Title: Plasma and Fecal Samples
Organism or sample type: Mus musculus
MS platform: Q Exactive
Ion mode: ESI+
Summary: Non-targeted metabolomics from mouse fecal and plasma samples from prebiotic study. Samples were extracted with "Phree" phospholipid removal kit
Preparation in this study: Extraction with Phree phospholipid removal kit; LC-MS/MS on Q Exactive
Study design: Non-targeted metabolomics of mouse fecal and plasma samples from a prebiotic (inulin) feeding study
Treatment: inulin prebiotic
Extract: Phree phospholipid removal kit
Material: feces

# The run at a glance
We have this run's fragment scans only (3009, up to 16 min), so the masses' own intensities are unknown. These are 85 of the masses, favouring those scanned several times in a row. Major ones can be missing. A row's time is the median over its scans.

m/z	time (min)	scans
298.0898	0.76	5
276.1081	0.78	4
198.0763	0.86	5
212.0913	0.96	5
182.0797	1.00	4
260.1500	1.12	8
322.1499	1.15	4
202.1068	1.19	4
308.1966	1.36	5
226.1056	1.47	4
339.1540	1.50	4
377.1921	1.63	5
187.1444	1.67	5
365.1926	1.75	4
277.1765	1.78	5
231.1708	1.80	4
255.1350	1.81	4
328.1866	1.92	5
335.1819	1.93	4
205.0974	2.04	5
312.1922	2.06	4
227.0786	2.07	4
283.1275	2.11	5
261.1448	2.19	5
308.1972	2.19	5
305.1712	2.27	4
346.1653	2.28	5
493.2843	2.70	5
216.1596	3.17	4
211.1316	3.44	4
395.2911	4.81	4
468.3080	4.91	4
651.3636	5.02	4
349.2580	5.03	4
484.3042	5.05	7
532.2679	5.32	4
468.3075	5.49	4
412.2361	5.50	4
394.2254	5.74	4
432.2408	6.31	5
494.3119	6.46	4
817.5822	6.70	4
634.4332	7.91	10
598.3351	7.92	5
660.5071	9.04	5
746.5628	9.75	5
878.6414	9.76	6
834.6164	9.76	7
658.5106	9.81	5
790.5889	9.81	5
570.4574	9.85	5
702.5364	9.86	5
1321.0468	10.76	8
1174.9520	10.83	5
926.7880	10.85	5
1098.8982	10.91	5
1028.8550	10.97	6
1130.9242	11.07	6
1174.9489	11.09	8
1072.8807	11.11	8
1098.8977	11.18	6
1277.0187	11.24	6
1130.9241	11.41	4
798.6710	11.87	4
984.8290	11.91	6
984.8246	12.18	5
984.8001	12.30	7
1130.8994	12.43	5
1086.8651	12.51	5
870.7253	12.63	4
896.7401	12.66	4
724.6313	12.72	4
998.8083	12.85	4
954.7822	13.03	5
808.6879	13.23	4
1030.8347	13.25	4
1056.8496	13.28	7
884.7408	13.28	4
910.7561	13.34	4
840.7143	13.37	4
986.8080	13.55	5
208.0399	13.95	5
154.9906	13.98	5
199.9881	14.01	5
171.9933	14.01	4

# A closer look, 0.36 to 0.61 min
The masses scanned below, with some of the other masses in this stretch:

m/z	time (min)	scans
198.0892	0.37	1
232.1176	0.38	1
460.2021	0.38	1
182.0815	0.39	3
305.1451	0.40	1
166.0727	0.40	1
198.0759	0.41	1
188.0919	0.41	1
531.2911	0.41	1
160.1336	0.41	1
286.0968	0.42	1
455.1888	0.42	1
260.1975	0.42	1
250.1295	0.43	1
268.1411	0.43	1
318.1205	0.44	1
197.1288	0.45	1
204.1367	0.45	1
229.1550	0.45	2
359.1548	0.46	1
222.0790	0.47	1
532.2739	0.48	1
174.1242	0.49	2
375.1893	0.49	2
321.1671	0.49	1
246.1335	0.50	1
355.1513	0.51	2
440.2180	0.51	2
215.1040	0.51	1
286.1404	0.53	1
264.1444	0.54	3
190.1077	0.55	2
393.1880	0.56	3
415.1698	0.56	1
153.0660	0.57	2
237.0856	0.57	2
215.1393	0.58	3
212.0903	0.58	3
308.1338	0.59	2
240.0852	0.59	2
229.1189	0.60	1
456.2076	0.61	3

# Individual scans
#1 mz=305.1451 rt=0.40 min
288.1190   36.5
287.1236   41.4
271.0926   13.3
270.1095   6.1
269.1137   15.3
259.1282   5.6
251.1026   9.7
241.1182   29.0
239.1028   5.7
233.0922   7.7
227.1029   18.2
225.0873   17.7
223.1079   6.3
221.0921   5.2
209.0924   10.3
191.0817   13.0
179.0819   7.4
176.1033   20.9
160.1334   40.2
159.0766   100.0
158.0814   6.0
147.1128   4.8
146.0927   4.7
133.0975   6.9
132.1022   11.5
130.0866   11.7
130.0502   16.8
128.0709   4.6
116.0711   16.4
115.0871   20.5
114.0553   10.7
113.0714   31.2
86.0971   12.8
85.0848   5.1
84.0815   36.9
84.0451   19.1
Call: Ion formula probably C11H21N4O6+. Class: Carboxylic acids and derivatives.
Possible structures for C11H20N4O6 [M+H]+ (probability):
- 0.48 gamma-glutamylcitrulline, NC(=O)NCCCC(NC(=O)CCC(N)C(=O)O)C(=O)O
- 0.52 not listed
Peaks:
- 288.1190 C11H18N3O6+ loss of NH3
- 270.1095 C11H16N3O5+ loss of H2O + NH3
- 227.1029 C10H15N2O4+ loss of CH6N2O2
- 225.0873 C10H13N2O4+
- 209.0924 C10H13N2O3+
- 191.0817 C10H11N2O2+
- 179.0819 C9H11N2O2+
- 176.1033 C6H14N3O3+
- 160.1334 C8H18NO2+
- 159.0766 C6H11N2O3+
- 158.0814 C7H12NO3+
- 147.1128 C6H15N2O2+
- 146.0927 C5H12N3O2+
- 133.0975 C5H13N2O2+
- 132.1022 C6H14NO2+
- 130.0866 C6H12NO2+
- 130.0502 C5H8NO3+
- 128.0709 C6H10NO2+
- 116.0711 C5H10NO2+
- 115.0871 C5H11N2O+
- 114.0553 C5H8NO2+
- 113.0714 C5H9N2O+
- 86.0971 C5H12N+
- 84.0815 C5H10N+
- 84.0451 C4H6NO+

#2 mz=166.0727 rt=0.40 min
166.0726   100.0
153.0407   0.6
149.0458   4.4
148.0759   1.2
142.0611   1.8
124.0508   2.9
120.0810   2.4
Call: Ion C6H8N5O+, likely [M+H]+ of C6H7N5O; structure open. A better scan would help confirm this.
Possible structures for C6H7N5O [M+H]+ (probability):
- 0.26 7-MeG, Cn1cnc2nc(N)nc(O)c21
- 0.07 1-Methylguanine, Cn1c(N)nc2nc[nH]c2c1=O
- 0.03 9-Methylguanine, Cn1cnc2c(O)nc(N)nc21
- 0.64 not listed
Peaks:
- 166.0726 C6H8N5O+ precursor
- 149.0458 C6H5N4O+ loss of NH3
- 124.0508 C5H6N3O+ loss of CH2N2

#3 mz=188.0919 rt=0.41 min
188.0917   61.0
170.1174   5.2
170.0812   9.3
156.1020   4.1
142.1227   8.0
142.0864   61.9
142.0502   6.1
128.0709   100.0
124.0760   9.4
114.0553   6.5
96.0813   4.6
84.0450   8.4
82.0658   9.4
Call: Ion formula C8H14NO4+; adduct and structure open. Class: Carboxylic acids and derivatives.
Peaks:
- 188.0917 C8H14NO4+ precursor
- 170.0812 C8H12NO3+ loss of H2O
- 142.0864 C7H12NO2+ loss of CH2O2
- 142.0502 C6H8NO3+ loss of C2H6O
- 128.0709 C6H10NO2+ loss of C2H4O2
- 124.0760 C7H10NO+ loss of CH2O2 + H2O
- 114.0553 C5H8NO2+ loss of C3H6O2
- 96.0813 C6H10N+ loss of C2H4O4
- 84.0450 C4H6NO+
- 82.0658 C5H8N+

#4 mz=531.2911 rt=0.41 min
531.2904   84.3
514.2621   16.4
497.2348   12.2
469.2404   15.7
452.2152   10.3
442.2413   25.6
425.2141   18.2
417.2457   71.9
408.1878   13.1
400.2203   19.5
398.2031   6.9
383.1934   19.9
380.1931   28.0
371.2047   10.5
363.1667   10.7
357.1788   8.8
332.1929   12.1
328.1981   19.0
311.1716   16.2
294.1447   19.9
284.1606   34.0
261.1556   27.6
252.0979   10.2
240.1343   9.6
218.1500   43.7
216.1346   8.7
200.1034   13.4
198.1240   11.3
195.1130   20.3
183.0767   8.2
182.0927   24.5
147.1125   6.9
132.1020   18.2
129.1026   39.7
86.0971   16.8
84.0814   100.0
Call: Level 3: C21H38N8O8 | [M+H]+ | None-AqKA[3-NH2-n] or isomer | N(C(=O)C(C)N)C(CCC(=O)NC(CCCCNC(=O)C(N)CC(N)=O)C(=O)NC(C)C(=O)O)C(N)=O.
Peaks:
- 531.2904 C21H39N8O8+ precursor
- 442.2413 C18H32N7O6+ loss of C3H7NO2
- 425.2141 C18H29N6O6+
- 417.2457 C17H33N6O6+
- 408.1878 C18H26N5O6+
- 400.2203 C17H30N5O6+
- 398.2031 C17H28N5O6+
- 380.1931 C17H26N5O5+
- 371.2047 C15H27N6O5+
- 332.1929 C13H26N5O5+
- 294.1447 C14H20N3O4+
- 284.1606 C13H22N3O4+
- 261.1556 C10H21N4O4+
- 252.0979 C11H14N3O4+
- 240.1343 C11H18N3O3+
- 218.1500 C9H20N3O3+
- 216.1346 C9H18N3O3+
- 200.1034 C8H14N3O3+
- 198.1240 C9H16N3O2+
- 195.1130 C10H15N2O2+
- 182.0927 C8H12N3O2+
- 129.1026 C6H13N2O+
- 84.0814 C5H10N+

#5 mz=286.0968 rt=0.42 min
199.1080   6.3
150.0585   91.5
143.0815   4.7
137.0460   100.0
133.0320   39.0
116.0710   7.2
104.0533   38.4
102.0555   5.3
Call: Tentative formulas, best first: C10H16N5O3S+, score 0.49. Low-mass fragments fit 137.0460 C5H5N4O+, 116.0710 C5H10NO2+, 102.0555 C4H8NO2+.

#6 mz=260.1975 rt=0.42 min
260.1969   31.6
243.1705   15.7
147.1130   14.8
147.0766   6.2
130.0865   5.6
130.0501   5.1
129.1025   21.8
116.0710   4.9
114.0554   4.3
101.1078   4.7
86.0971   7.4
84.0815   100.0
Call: [M+H]+ of C12H25N3O3; a weak lead is H-Lys-Leu-OH, CC(C)CC(NC(=O)C(N)CCCCN)C(=O)O or something close to it. Class: Carboxylic acids and derivatives.
Peaks:
- 260.1969 C12H26N3O3+ precursor
- 243.1705 C12H23N2O3+ loss of NH3
- 147.1130 C6H15N2O2+
- 147.0766 C5H11N2O3+
- 130.0865 C6H12NO2+
- 130.0501 C5H8NO3+
- 129.1025 C6H13N2O+
- 116.0710 C5H10NO2+
- 114.0554 C5H8NO2+
- 101.1078 C5H13N2+
- 86.0971 C5H12N+
- 84.0815 C5H10N+

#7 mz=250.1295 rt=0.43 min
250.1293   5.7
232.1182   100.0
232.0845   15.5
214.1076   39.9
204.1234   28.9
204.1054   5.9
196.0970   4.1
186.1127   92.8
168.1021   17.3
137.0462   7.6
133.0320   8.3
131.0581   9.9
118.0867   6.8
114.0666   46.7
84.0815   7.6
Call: Ion C10H20NO6+, likely [M+H]+ of C10H19NO6; structure open.
Possible structures for C10H19NO6 [M+H]+ (probability):
- 0.14 CC(C)C(NCC1(O)OCC(O)C1O)C(=O)O (in silico)
- 0.13 CC(C)C(NCC(=O)C(O)C(O)CO)C(=O)O
- 0.04 O=C(O)CCCCNCC1(O)OCC(O)C1O
- 0.69 not listed
Peaks:
- 250.1293 C10H20NO6+ precursor
- 232.1182 C10H18NO5+ loss of H2O
- 214.1076 C10H16NO4+ loss of 2 H2O
- 204.1234 C9H18NO4+ loss of CH2O2
- 196.0970 C10H14NO3+ loss of 3 H2O
- 186.1127 C9H16NO3+ loss of CH2O2 + H2O
- 168.1021 C9H14NO2+
- 118.0867 C5H12NO2+
- 84.0815 C5H10N+

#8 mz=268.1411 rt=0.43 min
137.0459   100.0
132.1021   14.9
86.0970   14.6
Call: Ion C11H18N5O3+, likely [M+H]+ of C11H17N5O3; structure open.
Peaks:
- 137.0459 C5H5N4O+
- 132.1021 C6H14NO2+
- 86.0970 C5H12N+

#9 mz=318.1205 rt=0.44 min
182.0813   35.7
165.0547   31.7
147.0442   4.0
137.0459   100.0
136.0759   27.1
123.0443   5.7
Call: Low-mass fragments fit 136.0759 C8H10NO+, 123.0443 C7H7O2+. Often a marker: 136.0759 (tyrosine immonium); isomers are possible.

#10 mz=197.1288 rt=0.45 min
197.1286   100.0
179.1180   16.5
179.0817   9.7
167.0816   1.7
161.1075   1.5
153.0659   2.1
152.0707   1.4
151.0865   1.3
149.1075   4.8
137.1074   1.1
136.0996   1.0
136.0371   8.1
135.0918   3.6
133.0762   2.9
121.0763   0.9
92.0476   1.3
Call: Ion C10H17N2O2+, likely [M+H]+ of C10H16N2O2; structure open.
Possible structures for C10H16N2O2 [M+H]+ (probability):
- 0.06 2-[3-amino-N-(2-hydroxyethyl)anilino]ethanol, Nc1cccc(N(CCO)CCO)c1
- 0.06 2-[6-ethyl-5-(2-hydroxyethyl)pyrazin-2-yl]ethanol, CCc1nc(CCO)cnc1CCO
- 0.88 not listed
Peaks:
- 197.1286 C10H17N2O2+ precursor
- 179.1180 C10H15N2O+ loss of H2O
- 167.0816 C8H11N2O2+ loss of C2H6
- 161.1075 C10H13N2+ loss of 2 H2O
- 153.0659 C7H9N2O2+ loss of C3H8
- 152.0707 C8H10NO2+ loss of C2H7N
- 151.0865 C8H11N2O+ loss of C2H6O
- 149.1075 C9H13N2+ loss of CH4O2
- 137.1074 C8H13N2+ loss of C2H4O2
- 135.0918 C8H11N2+ loss of C2H6O2
- 133.0762 C8H9N2+
- 121.0763 C7H9N2+ loss of C3H8O2

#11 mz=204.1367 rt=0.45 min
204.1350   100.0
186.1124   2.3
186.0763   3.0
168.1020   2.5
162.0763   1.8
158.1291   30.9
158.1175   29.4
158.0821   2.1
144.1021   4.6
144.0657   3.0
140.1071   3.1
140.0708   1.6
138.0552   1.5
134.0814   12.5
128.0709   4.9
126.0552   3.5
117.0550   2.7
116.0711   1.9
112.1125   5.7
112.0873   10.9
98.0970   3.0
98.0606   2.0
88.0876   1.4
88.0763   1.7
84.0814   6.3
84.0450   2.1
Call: Low-mass fragments fit 158.0821 C7H12NO3+, 140.1071 C8H14NO+, 116.0711 C5H10NO2+, 112.1125 C7H14N+, 98.0970 C6H12N+, 98.0606 C5H8NO+, 88.0763 C4H10NO+, 84.0814 C5H10N+, 84.0450 C4H6NO+. Often a marker: 84.0814 (lysine or pipecolate immonium); isomers are possible.

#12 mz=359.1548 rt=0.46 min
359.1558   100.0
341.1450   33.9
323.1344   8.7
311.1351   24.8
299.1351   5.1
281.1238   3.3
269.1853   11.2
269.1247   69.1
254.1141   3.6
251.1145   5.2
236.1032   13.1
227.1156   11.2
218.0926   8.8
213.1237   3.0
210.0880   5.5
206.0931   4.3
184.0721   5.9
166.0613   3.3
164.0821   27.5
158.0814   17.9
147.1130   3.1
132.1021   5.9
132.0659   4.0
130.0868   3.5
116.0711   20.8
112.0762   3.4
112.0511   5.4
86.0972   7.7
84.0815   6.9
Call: Ion formula probably C14H23N4O7+.
Possible structures for C14H22N4O7 [M+H]+ (probability):
- 0.11 CC(=O)NC(CCCN=C1N=C(CC(O)C(O)CO)C(=O)N1)C(=O)O (in silico)
- 0.89 not listed
Peaks:
- 359.1558 C14H23N4O7+ precursor
- 341.1450 C14H21N4O6+ loss of H2O
- 323.1344 C14H19N4O5+ loss of 2 H2O
- 311.1351 C13H19N4O5+ loss of CH4O2
- 299.1351 C12H19N4O5+ loss of C2H4O2
- 281.1238 C12H17N4O4+ loss of C2H6O3
- 269.1247 C11H17N4O4+ loss of C3H6O3
- 254.1141 C11H16N3O4+
- 251.1145 C11H15N4O3+
- 236.1032 C11H14N3O3+
- 227.1156 C11H17NO4+•
- 218.0926 C11H12N3O2+
- 213.1237 C10H17N2O3+
- 210.0880 C9H12N3O3+
- 206.0931 C10H12N3O2+
- 166.0613 C7H8N3O2+
- 164.0821 C8H10N3O+
- 158.0814 C7H12NO3+
- 147.1130 C6H15N2O2+
- 132.1021 C6H14NO2+
- 132.0659 C5H10NO3+
- 130.0868 C6H12NO2+
- 116.0711 C5H10NO2+
- 112.0762 C6H10NO+
- 112.0511 C4H6N3O+
- 86.0972 C5H12N+
- 84.0815 C5H10N+

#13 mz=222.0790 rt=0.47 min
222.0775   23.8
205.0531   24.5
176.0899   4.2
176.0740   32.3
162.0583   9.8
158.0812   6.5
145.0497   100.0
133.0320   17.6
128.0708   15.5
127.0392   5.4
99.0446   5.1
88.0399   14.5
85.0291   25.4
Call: Ion C8H16NO4S+, likely [M+H]+ of C8H15NO4S; structure open. Class: Carboxylic acids and derivatives.
Peaks:
- 222.0775 C8H16NO4S+ precursor
- 205.0531 C8H13O4S+ loss of NH3
- 176.0740 C7H14NO2S+ loss of CH2O2
- 162.0583 C6H12NO2S+ loss of C2H4O2
- 158.0812 C7H12NO3+ loss of CH4OS
- 145.0497 C6H9O4+ loss of C2H7NS
- 133.0320 C5H9O2S+ loss of C3H7NO2
- 128.0708 C6H10NO2+ loss of C2H6O2S
- 127.0392 C6H7O3+
- 99.0446 C5H7O2+
- 88.0399 C3H6NO2+
- 85.0291 C4H5O2+

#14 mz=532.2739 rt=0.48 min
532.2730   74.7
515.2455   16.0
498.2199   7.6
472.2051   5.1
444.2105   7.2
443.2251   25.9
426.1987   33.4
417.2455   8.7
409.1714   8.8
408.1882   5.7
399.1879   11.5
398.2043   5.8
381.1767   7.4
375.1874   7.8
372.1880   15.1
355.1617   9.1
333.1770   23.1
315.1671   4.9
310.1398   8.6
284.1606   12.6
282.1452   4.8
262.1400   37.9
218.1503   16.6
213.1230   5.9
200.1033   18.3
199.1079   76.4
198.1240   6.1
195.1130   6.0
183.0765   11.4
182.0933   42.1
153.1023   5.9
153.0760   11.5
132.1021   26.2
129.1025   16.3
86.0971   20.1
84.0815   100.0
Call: Ion C21H38N7O9+, likely [M+H]+ of C21H37N7O9; structure open.
Peaks:
- 532.2730 C21H38N7O9+ precursor
- 515.2455 C21H35N6O9+ loss of NH3
- 472.2051 C19H30N5O9+ loss of C2H8N2
- 444.2105 C18H30N5O8+ loss of C3H8N2O
- 443.2251 C18H31N6O7+ loss of C3H7NO2
- 426.1987 C18H28N5O7+
- 417.2455 C17H33N6O6+
- 409.1714 C18H25N4O7+
- 408.1882 C18H26N5O6+
- 399.1879 C17H27N4O7+
- 398.2043 C17H28N5O6+
- 381.1767 C17H25N4O6+
- 375.1874 C15H27N4O7+
- 372.1880 C15H26N5O6+
- 355.1617 C15H23N4O6+
- 333.1770 C13H25N4O6+
- 310.1398 C14H20N3O5+
- 284.1606 C13H22N3O4+
- 282.1452 C13H20N3O4+
- 262.1400 C10H20N3O5+
- 218.1503 C9H20N3O3+
- 213.1230 C10H17N2O3+
- 200.1033 C8H14N3O3+
- 199.1079 C9H15N2O3+
- 198.1240 C9H16N3O2+
- 195.1130 C10H15N2O2+
- 183.0765 C8H11N2O3+
- 182.0933 C8H12N3O2+
- 153.1023 C8H13N2O+
- 153.0760 C5H13O5+
- 132.1021 C6H14NO2+
- 129.1025 C6H13N2O+
- 86.0971 C5H12N+
- 84.0815 C5H10N+

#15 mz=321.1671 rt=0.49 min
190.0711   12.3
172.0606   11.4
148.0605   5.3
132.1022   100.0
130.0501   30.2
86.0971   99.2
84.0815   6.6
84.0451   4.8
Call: Ion C13H25N2O7+, likely [M+H]+ of C13H24N2O7; structure open. A better scan would help confirm this.
Peaks:
- 190.0711 C7H12NO5+
- 172.0606 C7H10NO4+
- 148.0605 C5H10NO4+
- 132.1022 C6H14NO2+
- 130.0501 C5H8NO3+
- 86.0971 C5H12N+
- 84.0815 C5H10N+
- 84.0451 C4H6NO+

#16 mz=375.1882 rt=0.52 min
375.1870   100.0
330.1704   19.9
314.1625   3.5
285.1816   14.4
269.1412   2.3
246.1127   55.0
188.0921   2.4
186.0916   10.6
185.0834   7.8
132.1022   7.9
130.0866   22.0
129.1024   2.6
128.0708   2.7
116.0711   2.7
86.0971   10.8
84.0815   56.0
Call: Ion C15H27N4O7+, likely [M+H]+ of C15H26N4O7; structure open. A better scan would help confirm this.
Peaks:
- 375.1870 C15H27N4O7+ precursor
- 285.1816 C14H25N2O4+ loss of CH2N2O3
- 246.1127 C14H16NO3+
- 188.0921 C8H14NO4+
- 186.0916 C12H12NO+
- 185.0834 C10H9N4+
- 132.1022 C6H14NO2+
- 130.0866 C6H12NO2+
- 129.1024 C6H13N2O+
- 128.0708 C6H10NO2+
- 116.0711 C5H10NO2+
- 86.0971 C5H12N+
- 84.0815 C5H10N+

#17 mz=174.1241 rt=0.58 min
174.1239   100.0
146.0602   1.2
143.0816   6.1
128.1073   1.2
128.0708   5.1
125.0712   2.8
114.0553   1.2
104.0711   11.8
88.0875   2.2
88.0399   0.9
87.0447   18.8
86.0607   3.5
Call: Ion C7H16N3O2+, likely [M+H]+ of C7H15N3O2; structure open.
Possible structures for C7H15N3O2 [M+H]+ (probability):
- 0.23 CN=C(NC)NCCCC(=O)O (in silico)
- 0.77 not listed
Peaks:
- 174.1239 C7H16N3O2+ precursor
- 143.0816 C6H11N2O2+ loss of CH5N
- 128.0708 C6H10NO2+ loss of CH6N2
- 125.0712 C6H9N2O+
- 114.0553 C5H8NO2+ loss of C2H8N2
- 104.0711 C4H10NO2+ loss of C3H6N2
- 88.0875 C3H10N3+ loss of C4H6O2
- 88.0399 C3H6NO2+ loss of C4H10N2
- 87.0447 C4H7O2+ loss of C3H9N3
- 86.0607 C4H8NO+ loss of C3H8N2O

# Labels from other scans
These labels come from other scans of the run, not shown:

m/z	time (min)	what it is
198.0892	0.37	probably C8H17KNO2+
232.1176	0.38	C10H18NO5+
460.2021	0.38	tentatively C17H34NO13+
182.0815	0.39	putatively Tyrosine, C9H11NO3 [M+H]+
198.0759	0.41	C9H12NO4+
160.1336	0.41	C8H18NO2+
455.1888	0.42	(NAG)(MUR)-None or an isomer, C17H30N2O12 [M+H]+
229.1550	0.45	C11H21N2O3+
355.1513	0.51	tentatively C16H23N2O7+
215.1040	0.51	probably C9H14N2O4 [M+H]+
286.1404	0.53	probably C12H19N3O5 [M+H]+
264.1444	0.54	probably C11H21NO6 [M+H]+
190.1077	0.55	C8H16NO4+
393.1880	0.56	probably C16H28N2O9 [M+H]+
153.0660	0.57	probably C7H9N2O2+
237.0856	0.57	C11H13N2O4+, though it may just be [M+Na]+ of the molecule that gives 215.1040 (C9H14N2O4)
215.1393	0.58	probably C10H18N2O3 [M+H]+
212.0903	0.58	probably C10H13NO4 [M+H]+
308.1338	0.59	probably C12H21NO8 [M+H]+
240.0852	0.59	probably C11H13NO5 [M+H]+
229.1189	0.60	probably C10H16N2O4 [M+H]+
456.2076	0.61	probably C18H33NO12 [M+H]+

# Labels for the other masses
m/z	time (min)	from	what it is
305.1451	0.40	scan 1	tentatively C11H21N4O6+
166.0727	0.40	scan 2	probably C6H7N5O [M+H]+
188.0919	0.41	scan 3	C8H14NO4+
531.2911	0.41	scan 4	tentatively None-AqKA[3-NH2-n] or an isomer, C21H38N8O8 [M+H]+
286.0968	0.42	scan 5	unlabelled
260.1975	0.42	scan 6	tentatively H-Lys-Leu-OH or an isomer, C12H25N3O3 [M+H]+
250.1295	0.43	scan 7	probably C10H19NO6 [M+H]+
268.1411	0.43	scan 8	probably C11H17N5O3 [M+H]+
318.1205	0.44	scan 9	unlabelled
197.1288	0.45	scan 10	probably C10H16N2O2 [M+H]+
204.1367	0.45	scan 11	unlabelled
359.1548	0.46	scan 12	tentatively C14H23N4O7+
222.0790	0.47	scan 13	probably C8H15NO4S [M+H]+
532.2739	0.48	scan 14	probably C21H37N7O9 [M+H]+
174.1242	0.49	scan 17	probably C7H15N3O2 [M+H]+
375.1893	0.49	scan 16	probably C15H26N4O7 [M+H]+
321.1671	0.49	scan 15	probably C13H24N2O7 [M+H]+
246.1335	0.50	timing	probably [M+H-H2O]+ of the molecule that gives 264.1444 (C11H21NO6)
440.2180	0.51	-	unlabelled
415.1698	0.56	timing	probably [M+Na]+ of the molecule that gives 393.1880 (C16H28N2O9)

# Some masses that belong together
- At 0.54 min, 2 masses probably come from one molecule, C11H21NO6: 264.1444 [M+H]+ and 246.1335 [M+H-H2O]+.
- At 0.56 min, 2 masses probably come from one molecule, C16H28N2O9: 393.1880 [M+H]+ and 415.1698 [M+Na]+.